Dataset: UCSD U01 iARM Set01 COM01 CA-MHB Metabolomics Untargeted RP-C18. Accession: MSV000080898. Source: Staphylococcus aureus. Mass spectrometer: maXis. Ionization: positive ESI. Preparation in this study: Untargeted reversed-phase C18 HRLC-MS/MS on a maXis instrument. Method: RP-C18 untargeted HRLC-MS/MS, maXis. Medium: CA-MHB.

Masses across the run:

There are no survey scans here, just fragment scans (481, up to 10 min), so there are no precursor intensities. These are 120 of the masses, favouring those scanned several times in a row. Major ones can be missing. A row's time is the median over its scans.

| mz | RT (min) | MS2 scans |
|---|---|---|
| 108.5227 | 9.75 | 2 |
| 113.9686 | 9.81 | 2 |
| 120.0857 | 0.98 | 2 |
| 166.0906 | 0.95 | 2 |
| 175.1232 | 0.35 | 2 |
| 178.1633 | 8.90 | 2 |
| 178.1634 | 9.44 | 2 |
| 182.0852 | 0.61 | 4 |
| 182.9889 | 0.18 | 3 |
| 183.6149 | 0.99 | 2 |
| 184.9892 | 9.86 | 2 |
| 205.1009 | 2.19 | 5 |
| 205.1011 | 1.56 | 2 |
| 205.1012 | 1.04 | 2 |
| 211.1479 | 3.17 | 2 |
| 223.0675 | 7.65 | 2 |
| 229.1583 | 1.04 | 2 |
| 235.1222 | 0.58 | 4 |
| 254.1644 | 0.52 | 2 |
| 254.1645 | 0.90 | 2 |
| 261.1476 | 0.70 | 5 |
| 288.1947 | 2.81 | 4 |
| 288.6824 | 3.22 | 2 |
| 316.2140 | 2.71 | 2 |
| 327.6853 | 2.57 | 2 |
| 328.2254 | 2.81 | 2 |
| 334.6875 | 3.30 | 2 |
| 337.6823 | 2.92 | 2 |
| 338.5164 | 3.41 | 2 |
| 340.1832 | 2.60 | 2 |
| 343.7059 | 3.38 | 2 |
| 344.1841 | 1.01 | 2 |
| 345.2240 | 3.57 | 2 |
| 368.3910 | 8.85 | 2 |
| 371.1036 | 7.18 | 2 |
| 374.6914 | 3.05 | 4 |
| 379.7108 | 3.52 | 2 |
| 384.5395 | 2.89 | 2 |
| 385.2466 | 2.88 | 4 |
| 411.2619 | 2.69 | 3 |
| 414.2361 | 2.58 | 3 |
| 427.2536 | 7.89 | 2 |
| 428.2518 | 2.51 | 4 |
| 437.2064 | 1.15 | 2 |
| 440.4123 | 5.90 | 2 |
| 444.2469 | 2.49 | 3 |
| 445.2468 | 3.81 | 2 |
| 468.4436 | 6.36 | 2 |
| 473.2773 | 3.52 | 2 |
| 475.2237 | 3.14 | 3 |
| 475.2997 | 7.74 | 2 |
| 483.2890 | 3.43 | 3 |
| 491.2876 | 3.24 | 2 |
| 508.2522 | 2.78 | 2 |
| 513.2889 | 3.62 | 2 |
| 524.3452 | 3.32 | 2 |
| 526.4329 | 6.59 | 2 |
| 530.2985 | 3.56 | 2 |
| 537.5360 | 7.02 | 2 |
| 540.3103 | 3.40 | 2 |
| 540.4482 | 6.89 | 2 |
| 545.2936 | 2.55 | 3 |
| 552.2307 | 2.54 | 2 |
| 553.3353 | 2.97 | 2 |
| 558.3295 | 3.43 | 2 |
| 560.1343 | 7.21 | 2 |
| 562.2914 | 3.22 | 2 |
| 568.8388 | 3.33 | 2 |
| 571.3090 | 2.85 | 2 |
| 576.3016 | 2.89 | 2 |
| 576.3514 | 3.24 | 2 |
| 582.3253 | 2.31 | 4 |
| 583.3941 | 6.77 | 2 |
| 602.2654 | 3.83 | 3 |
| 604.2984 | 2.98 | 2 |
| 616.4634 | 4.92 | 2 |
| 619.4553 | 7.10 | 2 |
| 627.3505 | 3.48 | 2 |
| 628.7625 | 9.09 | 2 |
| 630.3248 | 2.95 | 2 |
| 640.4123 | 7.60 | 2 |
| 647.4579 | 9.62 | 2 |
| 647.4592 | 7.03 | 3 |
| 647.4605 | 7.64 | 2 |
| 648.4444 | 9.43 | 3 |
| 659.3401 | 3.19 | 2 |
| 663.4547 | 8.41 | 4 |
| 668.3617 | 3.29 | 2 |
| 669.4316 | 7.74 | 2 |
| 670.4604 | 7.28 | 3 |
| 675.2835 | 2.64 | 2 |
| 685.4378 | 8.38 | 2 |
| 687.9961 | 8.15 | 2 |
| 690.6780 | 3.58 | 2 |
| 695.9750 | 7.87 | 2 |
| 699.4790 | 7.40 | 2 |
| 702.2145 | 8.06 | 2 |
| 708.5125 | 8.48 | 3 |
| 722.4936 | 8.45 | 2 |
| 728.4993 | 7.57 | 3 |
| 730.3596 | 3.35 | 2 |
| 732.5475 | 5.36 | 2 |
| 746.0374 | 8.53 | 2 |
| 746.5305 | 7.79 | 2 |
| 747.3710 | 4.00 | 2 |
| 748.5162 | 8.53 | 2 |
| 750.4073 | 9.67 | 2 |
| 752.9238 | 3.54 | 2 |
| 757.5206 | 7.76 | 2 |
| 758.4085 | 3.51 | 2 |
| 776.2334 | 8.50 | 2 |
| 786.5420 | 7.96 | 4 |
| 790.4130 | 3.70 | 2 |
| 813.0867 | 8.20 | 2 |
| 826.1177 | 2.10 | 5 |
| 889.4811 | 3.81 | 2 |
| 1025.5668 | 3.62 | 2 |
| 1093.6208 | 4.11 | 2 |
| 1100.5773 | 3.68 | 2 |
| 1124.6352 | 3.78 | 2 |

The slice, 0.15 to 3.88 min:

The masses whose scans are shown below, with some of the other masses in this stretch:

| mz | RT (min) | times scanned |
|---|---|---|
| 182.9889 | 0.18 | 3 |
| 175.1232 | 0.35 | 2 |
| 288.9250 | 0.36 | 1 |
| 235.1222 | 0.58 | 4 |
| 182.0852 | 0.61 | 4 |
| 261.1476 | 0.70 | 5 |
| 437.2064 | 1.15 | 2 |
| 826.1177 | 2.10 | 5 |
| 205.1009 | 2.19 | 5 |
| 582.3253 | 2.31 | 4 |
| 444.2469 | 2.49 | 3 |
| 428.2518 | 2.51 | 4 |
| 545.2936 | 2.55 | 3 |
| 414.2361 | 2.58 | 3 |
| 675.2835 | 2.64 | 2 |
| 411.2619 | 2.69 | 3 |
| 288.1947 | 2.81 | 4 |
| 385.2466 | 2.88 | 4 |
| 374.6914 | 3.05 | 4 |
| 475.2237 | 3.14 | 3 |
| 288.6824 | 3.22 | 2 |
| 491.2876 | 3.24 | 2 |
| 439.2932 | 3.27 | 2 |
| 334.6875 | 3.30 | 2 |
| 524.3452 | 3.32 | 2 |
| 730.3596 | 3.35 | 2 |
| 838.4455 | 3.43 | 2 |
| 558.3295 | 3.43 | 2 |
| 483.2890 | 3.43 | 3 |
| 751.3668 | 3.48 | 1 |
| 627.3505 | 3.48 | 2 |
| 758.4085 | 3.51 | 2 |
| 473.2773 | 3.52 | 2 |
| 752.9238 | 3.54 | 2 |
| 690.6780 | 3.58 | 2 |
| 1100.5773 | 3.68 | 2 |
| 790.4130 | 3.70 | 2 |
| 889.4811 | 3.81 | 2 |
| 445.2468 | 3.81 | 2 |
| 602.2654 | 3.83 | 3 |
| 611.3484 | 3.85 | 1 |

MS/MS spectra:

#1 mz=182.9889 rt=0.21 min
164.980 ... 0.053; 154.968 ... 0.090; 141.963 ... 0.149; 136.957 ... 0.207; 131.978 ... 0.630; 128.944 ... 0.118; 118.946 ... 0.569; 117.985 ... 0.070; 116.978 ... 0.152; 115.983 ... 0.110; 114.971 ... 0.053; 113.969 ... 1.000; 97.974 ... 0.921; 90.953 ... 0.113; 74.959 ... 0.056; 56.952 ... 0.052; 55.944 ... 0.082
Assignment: Reads as inorganic or metal-containing ion. A better scan would help confirm this.

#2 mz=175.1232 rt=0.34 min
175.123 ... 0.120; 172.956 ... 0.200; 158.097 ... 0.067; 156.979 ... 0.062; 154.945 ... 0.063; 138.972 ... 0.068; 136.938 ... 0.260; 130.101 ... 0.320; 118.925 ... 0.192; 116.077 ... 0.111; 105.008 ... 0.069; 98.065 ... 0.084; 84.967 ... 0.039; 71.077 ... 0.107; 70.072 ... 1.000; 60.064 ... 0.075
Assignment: Mass differences fit CH3NO to 130.101. No formula scored well. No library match.

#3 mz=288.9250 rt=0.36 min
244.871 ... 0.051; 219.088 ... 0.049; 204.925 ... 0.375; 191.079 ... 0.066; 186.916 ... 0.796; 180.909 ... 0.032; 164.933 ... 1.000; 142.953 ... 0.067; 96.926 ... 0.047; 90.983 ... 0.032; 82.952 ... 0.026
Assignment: Reads as inorganic or metal-containing ion.

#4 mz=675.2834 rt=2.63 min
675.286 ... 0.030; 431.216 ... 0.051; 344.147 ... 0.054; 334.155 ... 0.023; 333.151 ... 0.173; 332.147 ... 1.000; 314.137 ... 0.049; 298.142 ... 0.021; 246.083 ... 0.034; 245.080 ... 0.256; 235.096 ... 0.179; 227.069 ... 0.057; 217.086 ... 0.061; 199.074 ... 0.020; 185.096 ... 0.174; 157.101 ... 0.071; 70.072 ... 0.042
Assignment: C27H43N6O14+; most likely C27H42N6O14 as [M+H]+. No structure assigned. Likely class: Polypeptides.
Fragment ions: 157.101 C12H13+ | 185.096 C13H13O+ | 217.086 C13H13O3+ | 235.096 C13H15O4+ | 675.286 C27H43N6O14+ precursor

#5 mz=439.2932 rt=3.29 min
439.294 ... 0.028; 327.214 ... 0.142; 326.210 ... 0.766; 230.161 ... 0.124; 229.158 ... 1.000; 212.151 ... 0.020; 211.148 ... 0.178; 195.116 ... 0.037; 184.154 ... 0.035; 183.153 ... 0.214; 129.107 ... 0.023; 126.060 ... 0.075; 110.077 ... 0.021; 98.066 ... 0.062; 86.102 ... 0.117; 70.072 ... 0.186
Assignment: C22H39N4O5+; most likely C22H38N4O5 as [M+H]+. No structure assigned. Likely class: Polypeptides.
Structure candidates for C22H38N4O5 [M+H]+, most likely first: CC(C)CC(N)C(=O)N1CCCC1C(=O)N1CCCC1C(=O)NC(CC(C)C)C(=O)O: 9% | CCC(C)C(N)C(=O)N1CCCC1C(=O)N1CCCC1C(=O)NC(CC(C)C)C(=O)O (in silico): 7% | CCC(C)C(NC(=O)C1CCCN1C(=O)C1CCCN1C(=O)C(N)CC(C)C)C(=O)O (in silico): 4% | CCC(C)C(N)C(=O)N1CCCC1C(=O)N1CCCC1C(=O)NC(C(=O)O)C(C)CC (in silico): 4% | other: 76%
Fragment ions: 211.148 C16H19+ | 229.158 C16H21O+ | 439.294 C22H39N4O5+ precursor

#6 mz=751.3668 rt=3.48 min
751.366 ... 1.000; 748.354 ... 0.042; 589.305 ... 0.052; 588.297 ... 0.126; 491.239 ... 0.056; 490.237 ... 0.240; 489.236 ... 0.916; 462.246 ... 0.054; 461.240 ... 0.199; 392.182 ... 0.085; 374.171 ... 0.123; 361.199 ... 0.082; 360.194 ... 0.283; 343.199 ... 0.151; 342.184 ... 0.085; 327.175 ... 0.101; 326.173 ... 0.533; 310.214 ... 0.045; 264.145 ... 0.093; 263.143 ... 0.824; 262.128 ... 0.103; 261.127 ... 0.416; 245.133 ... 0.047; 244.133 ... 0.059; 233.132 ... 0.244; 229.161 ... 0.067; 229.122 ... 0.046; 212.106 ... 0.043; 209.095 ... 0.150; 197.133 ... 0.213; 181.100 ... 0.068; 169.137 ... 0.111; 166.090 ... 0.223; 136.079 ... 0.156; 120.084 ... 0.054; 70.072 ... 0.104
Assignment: [M+H]+ of C38H50N6O10; probably CC(C)C(NC(=O)C1CCCN1C(=O)C(N)Cc1ccc(O)cc1)C(=O)NC(CCC(=O)O)C(=O)N1CCCC1C(=O)NC(Cc1ccccc1)C(=O)O or a near isomer. Likely class: Carboxylic acids and derivatives.
Fragment ions: 197.133 C15H17+ | 209.095 C15H13O+ | 229.122 C15H17O2+ | 229.161 C16H21O+ | 233.132 C18H17+ | 244.133 C15H18NO2+ | 245.133 C19H17+ | 261.127 C19H17O+ | 263.143 C19H19O+ | 374.171 C19H24N3O5+ | 392.182 C19H26N3O6+ | 751.366 C38H51N6O10+ precursor

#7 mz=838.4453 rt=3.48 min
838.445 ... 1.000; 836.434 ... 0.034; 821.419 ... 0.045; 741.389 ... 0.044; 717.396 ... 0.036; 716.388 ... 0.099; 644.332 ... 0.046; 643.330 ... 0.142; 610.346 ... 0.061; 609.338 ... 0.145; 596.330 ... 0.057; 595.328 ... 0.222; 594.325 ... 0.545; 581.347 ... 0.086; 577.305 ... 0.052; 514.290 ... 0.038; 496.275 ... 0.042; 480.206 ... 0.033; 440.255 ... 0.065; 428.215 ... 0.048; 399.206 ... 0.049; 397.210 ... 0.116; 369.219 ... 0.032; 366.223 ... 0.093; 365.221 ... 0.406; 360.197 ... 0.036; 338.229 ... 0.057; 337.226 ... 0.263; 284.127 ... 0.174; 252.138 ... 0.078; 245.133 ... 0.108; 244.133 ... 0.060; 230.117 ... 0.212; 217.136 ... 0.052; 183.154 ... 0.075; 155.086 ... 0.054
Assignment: C41H60N9O10+; most likely C41H59N9O10 as [M+H]+. No structure assigned.
Structure candidates for C41H59N9O10 [M+H]+, most likely first: CCC(C)C(NC(=O)C1CCCN1C(=O)CNC(=O)C1CCCN1C(=O)C(Cc1ccccc1)NC(=O)C1CCCN1)C(=O)N1CCCC1C(=O)NC(CC(N)=O)C(=O)O: 52% | CC(C)CC(NC(=O)C1CCCN1C(=O)CNC(=O)C1CCCN1C(=O)C(Cc1ccccc1)NC(=O)C1CCCN1)C(=O)N1CCCC1C(=O)NC(CC(N)=O)C(=O)O (in silico): 5% | other: 43%
Fragment ions: 155.086 C12H11+ | 230.117 C14H16NO2+ | 244.133 C15H18NO2+ | 252.138 C17H18NO+ | 821.419 C41H57N8O10+ | 838.445 C41H60N9O10+ precursor

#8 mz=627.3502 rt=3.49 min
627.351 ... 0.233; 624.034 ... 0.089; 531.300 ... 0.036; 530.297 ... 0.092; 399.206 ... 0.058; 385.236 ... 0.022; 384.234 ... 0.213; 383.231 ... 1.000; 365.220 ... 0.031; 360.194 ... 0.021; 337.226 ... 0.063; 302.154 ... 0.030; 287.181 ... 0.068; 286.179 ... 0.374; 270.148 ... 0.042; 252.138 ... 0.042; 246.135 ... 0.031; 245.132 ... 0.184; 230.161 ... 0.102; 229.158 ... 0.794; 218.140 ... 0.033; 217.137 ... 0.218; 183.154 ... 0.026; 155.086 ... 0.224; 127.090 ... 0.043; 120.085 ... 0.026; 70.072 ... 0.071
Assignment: [M+H]+ of C32H46N6O7; probably Isoleucine, L-prolyl-phenylalanyl-prolylglycyl-prolyl-, CCC(C)C(NC(=O)C1CCCN1C(=O)CNC(=O)C1CCCN1C(=O)C(Cc1ccccc1)NC(=O)C1CCCN1)C(=O)O or a near isomer. Likely class: Polypeptides.
Fragment ions: 155.086 C12H11+ | 229.158 C16H21O+ | 245.132 C19H17+ | 252.138 C17H18NO+ | 270.148 C17H20NO2+ | 286.179 C18H24NO2+ | 399.206 C21H27N4O4+ | 530.297 C27H40N5O6+ | 627.351 C32H47N6O7+ precursor

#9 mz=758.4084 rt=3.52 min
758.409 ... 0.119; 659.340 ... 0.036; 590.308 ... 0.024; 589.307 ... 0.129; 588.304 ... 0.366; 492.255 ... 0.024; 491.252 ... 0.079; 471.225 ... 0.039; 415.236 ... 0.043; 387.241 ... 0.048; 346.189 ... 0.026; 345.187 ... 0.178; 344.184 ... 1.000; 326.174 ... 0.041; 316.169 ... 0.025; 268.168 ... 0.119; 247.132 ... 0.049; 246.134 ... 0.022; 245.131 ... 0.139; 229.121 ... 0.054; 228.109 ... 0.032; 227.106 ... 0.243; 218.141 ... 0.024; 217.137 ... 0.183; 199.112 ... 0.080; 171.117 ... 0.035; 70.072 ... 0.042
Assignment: C37H56N7O10+; most likely C37H55N7O10 as [M+H]+. No structure assigned.
Structure candidates for C37H55N7O10 [M+H]+, most likely first: CC(NC(=O)C(N)C(C)C)C(=O)N1CCCC1C(=O)NC(Cc1ccccc1)C(=O)N1CCCC1C(=O)NC(CCC(=O)O)C(=O)NC(C(=O)O)C(C)C (in silico): 22% | other: 78%
Fragment ions: 199.112 C14H15O+ | 227.106 C15H15O2+ | 245.131 C19H17+ | 758.409 C37H56N7O10+ precursor

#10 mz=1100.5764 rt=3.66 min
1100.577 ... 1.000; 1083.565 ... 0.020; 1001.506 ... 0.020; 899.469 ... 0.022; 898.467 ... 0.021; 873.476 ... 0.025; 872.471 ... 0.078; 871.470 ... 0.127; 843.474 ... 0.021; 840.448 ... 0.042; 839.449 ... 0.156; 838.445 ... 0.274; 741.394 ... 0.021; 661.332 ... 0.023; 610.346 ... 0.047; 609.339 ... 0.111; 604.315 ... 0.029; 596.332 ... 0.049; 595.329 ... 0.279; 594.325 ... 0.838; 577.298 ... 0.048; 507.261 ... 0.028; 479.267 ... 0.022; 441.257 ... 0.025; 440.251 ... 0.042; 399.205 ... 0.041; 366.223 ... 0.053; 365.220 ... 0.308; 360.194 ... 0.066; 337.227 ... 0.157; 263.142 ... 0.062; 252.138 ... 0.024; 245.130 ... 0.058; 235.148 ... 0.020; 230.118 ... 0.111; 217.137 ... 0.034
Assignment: Composition C55H78N11O13+; not identified further. Likely class: Carboxylic acids and derivatives.
Fragment ions: 230.118 C14H16NO2+ | 263.142 C19H19O+ | 337.227 C22H29N2O+ | 1100.577 C55H78N11O13+ precursor

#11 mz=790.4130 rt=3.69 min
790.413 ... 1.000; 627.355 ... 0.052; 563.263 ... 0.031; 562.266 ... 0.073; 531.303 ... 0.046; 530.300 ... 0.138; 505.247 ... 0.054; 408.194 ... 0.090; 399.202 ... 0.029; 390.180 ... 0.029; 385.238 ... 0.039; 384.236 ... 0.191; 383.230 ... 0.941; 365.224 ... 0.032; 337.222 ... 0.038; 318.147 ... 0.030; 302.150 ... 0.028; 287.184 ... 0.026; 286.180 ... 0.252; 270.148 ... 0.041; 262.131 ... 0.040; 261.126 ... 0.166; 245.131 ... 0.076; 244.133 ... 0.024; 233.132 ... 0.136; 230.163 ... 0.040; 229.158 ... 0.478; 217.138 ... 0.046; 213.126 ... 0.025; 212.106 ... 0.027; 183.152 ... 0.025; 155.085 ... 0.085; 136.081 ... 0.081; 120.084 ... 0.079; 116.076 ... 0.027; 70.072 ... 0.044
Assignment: [M+H]+ of C41H55N7O9; probably CCC(C)C(NC(=O)C1CCCN1C(=O)CNC(=O)C1CCCN1C(=O)C(Cc1ccccc1)NC(=O)C1CCCN1C(=O)C(N)Cc1ccc(O)cc1)C(=O)O or a near isomer.
Fragment ions: 155.085 C12H11+ | 229.158 C16H21O+ | 233.132 C18H17+ | 245.131 C19H17+ | 790.413 C41H56N7O9+ precursor

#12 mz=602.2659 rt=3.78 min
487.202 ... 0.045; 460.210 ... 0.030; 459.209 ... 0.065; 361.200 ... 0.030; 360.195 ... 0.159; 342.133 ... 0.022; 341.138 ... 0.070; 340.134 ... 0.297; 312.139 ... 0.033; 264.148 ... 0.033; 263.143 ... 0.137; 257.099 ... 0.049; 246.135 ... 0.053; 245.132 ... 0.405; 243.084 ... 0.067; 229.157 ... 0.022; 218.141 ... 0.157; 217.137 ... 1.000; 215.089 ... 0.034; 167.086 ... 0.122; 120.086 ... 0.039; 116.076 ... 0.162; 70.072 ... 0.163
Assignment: C29H40N5O7S+; most likely C29H39N5O7S as [M+H]+. No structure assigned. A better scan would help confirm this.
Structure candidates for C29H39N5O7S [M+H]+, most likely first: CSCCC(NC(=O)C1CCC(=O)N1)C(=O)N1CCCC1C(=O)NC(Cc1ccccc1)C(=O)N1CCCC1C(=O)O (in silico): 20% | other: 80%
Fragment ions: 217.137 C10H21N2OS+ | 243.084 C15H15OS+ | 257.099 C16H17OS+ | 487.202 C24H31N4O5S+

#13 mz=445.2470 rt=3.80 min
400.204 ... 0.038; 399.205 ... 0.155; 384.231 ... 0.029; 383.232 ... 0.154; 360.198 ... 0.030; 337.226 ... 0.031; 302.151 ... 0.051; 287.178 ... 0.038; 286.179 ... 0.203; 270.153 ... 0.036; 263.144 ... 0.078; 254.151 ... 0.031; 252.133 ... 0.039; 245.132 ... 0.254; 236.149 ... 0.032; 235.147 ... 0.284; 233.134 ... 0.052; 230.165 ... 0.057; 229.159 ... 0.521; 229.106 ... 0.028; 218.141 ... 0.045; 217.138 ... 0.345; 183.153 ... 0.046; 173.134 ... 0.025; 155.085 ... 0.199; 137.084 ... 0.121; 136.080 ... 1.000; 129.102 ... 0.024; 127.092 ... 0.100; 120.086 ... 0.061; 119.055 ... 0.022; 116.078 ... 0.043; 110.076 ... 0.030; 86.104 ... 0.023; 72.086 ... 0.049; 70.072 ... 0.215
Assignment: Mass differences fit C2H6O to 399.205. No formula scored well. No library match.

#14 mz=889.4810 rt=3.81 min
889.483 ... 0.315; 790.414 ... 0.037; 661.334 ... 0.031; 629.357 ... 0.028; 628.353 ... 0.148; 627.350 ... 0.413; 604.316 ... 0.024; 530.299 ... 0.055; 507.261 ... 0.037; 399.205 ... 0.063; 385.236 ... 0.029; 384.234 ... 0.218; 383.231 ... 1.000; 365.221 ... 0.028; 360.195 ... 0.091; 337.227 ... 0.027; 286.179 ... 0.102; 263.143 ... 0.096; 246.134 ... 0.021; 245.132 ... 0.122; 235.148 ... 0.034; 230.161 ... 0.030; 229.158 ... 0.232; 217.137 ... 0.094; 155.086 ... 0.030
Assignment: Tentatively CCC(C)C(NC(=O)C1CCCN1C(=O)CNC(=O)C1CCCN1C(=O)C(Cc1ccccc1)NC(=O)C1CCCN1C(=O)C(Cc1ccc(O)cc1)NC(=O)C(N)C(C)C)C(=O)O or a related isomer (C46H64N8O10, [M+H]+). Likely class: Carboxylic acids and derivatives.
Structure candidates for C46H64N8O10 [M+H]+, most likely first: CCC(C)C(NC(=O)C1CCCN1C(=O)CNC(=O)C1CCCN1C(=O)C(Cc1ccccc1)NC(=O)C1CCCN1C(=O)C(Cc1ccc(O)cc1)NC(=O)C(N)C(C)C)C(=O)O: 38% | other: 62%
Fragment ions: 229.158 C16H21O+ | 263.143 C19H19O+ | 889.483 C46H65N8O10+ precursor

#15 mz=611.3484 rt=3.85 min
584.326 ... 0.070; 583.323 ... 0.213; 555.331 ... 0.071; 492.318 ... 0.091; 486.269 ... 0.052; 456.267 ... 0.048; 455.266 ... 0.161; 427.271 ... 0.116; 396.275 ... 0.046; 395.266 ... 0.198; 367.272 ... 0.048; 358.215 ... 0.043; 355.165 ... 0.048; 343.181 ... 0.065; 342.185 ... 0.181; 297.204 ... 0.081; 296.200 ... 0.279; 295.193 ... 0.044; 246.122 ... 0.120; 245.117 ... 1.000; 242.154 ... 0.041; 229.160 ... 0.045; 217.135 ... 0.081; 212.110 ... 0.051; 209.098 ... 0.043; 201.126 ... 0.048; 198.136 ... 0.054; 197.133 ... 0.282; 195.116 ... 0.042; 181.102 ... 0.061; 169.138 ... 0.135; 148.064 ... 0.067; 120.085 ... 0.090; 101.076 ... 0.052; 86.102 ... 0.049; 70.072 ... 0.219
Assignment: Best formula C29H45F3N8OS as [M+H]+; not identified further.
Fragment ions: 101.076 C6H10F+ | 120.085 C5H14NS+ | 169.138 C11H18F+ | 486.269 C26H37FN5OS+

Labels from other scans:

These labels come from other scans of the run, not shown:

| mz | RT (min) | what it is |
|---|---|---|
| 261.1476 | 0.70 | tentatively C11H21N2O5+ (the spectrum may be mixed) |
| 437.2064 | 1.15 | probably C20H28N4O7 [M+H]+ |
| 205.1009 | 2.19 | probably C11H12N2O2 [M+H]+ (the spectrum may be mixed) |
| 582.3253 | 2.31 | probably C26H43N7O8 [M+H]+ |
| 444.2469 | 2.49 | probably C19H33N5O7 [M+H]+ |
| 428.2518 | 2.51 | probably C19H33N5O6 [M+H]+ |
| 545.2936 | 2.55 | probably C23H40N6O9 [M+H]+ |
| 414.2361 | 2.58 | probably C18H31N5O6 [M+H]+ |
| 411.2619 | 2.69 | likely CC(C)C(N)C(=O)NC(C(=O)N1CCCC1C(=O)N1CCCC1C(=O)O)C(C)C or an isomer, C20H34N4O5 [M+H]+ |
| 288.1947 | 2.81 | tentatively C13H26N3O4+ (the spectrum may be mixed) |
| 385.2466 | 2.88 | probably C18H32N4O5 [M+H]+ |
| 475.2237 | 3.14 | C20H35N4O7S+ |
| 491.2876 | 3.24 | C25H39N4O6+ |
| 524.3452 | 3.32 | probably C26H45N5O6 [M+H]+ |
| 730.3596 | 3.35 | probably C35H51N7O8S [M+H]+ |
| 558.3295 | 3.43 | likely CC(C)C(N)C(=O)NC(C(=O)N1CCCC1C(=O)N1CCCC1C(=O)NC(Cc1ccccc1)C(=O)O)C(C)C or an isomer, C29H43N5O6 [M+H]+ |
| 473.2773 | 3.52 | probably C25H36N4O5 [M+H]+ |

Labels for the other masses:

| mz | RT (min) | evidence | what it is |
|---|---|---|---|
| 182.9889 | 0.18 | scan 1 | probably an inorganic or metal-containing ion |
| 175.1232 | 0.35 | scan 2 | unlabelled |
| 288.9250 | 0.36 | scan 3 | probably an inorganic or metal-containing ion |
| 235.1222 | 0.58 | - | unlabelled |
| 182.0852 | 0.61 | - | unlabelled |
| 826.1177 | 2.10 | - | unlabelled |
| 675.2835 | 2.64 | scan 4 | probably C27H42N6O14 [M+H]+ |
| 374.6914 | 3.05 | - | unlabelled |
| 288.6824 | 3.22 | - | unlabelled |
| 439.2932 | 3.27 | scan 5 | probably C22H38N4O5 [M+H]+ |
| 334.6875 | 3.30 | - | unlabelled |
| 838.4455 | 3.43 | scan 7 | probably C41H59N9O10 [M+H]+ |
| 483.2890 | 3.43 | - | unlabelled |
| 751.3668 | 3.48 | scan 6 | likely CC(C)C(NC(=O)C1CCCN1C(=O)C(N)Cc1ccc(O)cc1)C(=O)NC(CCC(=O)O)C(=O)N1CCCC1C(=O)NC(Cc1ccccc1)C(=O)O or an isomer, C38H50N6O10 [M+H]+ |
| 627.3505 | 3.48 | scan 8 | likely Isoleucine, L-prolyl-phenylalanyl-prolylglycyl-prolyl- or an isomer, C32H46N6O7 [M+H]+ |
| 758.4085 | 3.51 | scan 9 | probably C37H55N7O10 [M+H]+ |
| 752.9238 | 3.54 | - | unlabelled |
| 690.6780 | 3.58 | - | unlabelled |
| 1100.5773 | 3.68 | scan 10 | C55H78N11O13+ |
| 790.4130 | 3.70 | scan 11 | likely CCC(C)C(NC(=O)C1CCCN1C(=O)CNC(=O)C1CCCN1C(=O)C(Cc1ccccc1)NC(=O)C1CCCN1C(=O)C(N)Cc1ccc(O)cc1)C(=O)O or an isomer, C41H55N7O9 [M+H]+ |
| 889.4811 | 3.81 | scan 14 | tentatively CCC(C)C(NC(=O)C1CCCN1C(=O)CNC(=O)C1CCCN1C(=O)C(Cc1ccccc1)NC(=O)C1CCCN1C(=O)C(Cc1ccc(O)cc1)NC(=O)C(N)C(C)C)C(=O)O or an isomer, C46H64N8O10 [M+H]+ |
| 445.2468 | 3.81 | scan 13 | unlabelled |
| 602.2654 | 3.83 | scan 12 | probably C29H39N5O7S [M+H]+ |
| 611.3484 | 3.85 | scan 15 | probably C29H45F3N8OS [M+H]+ |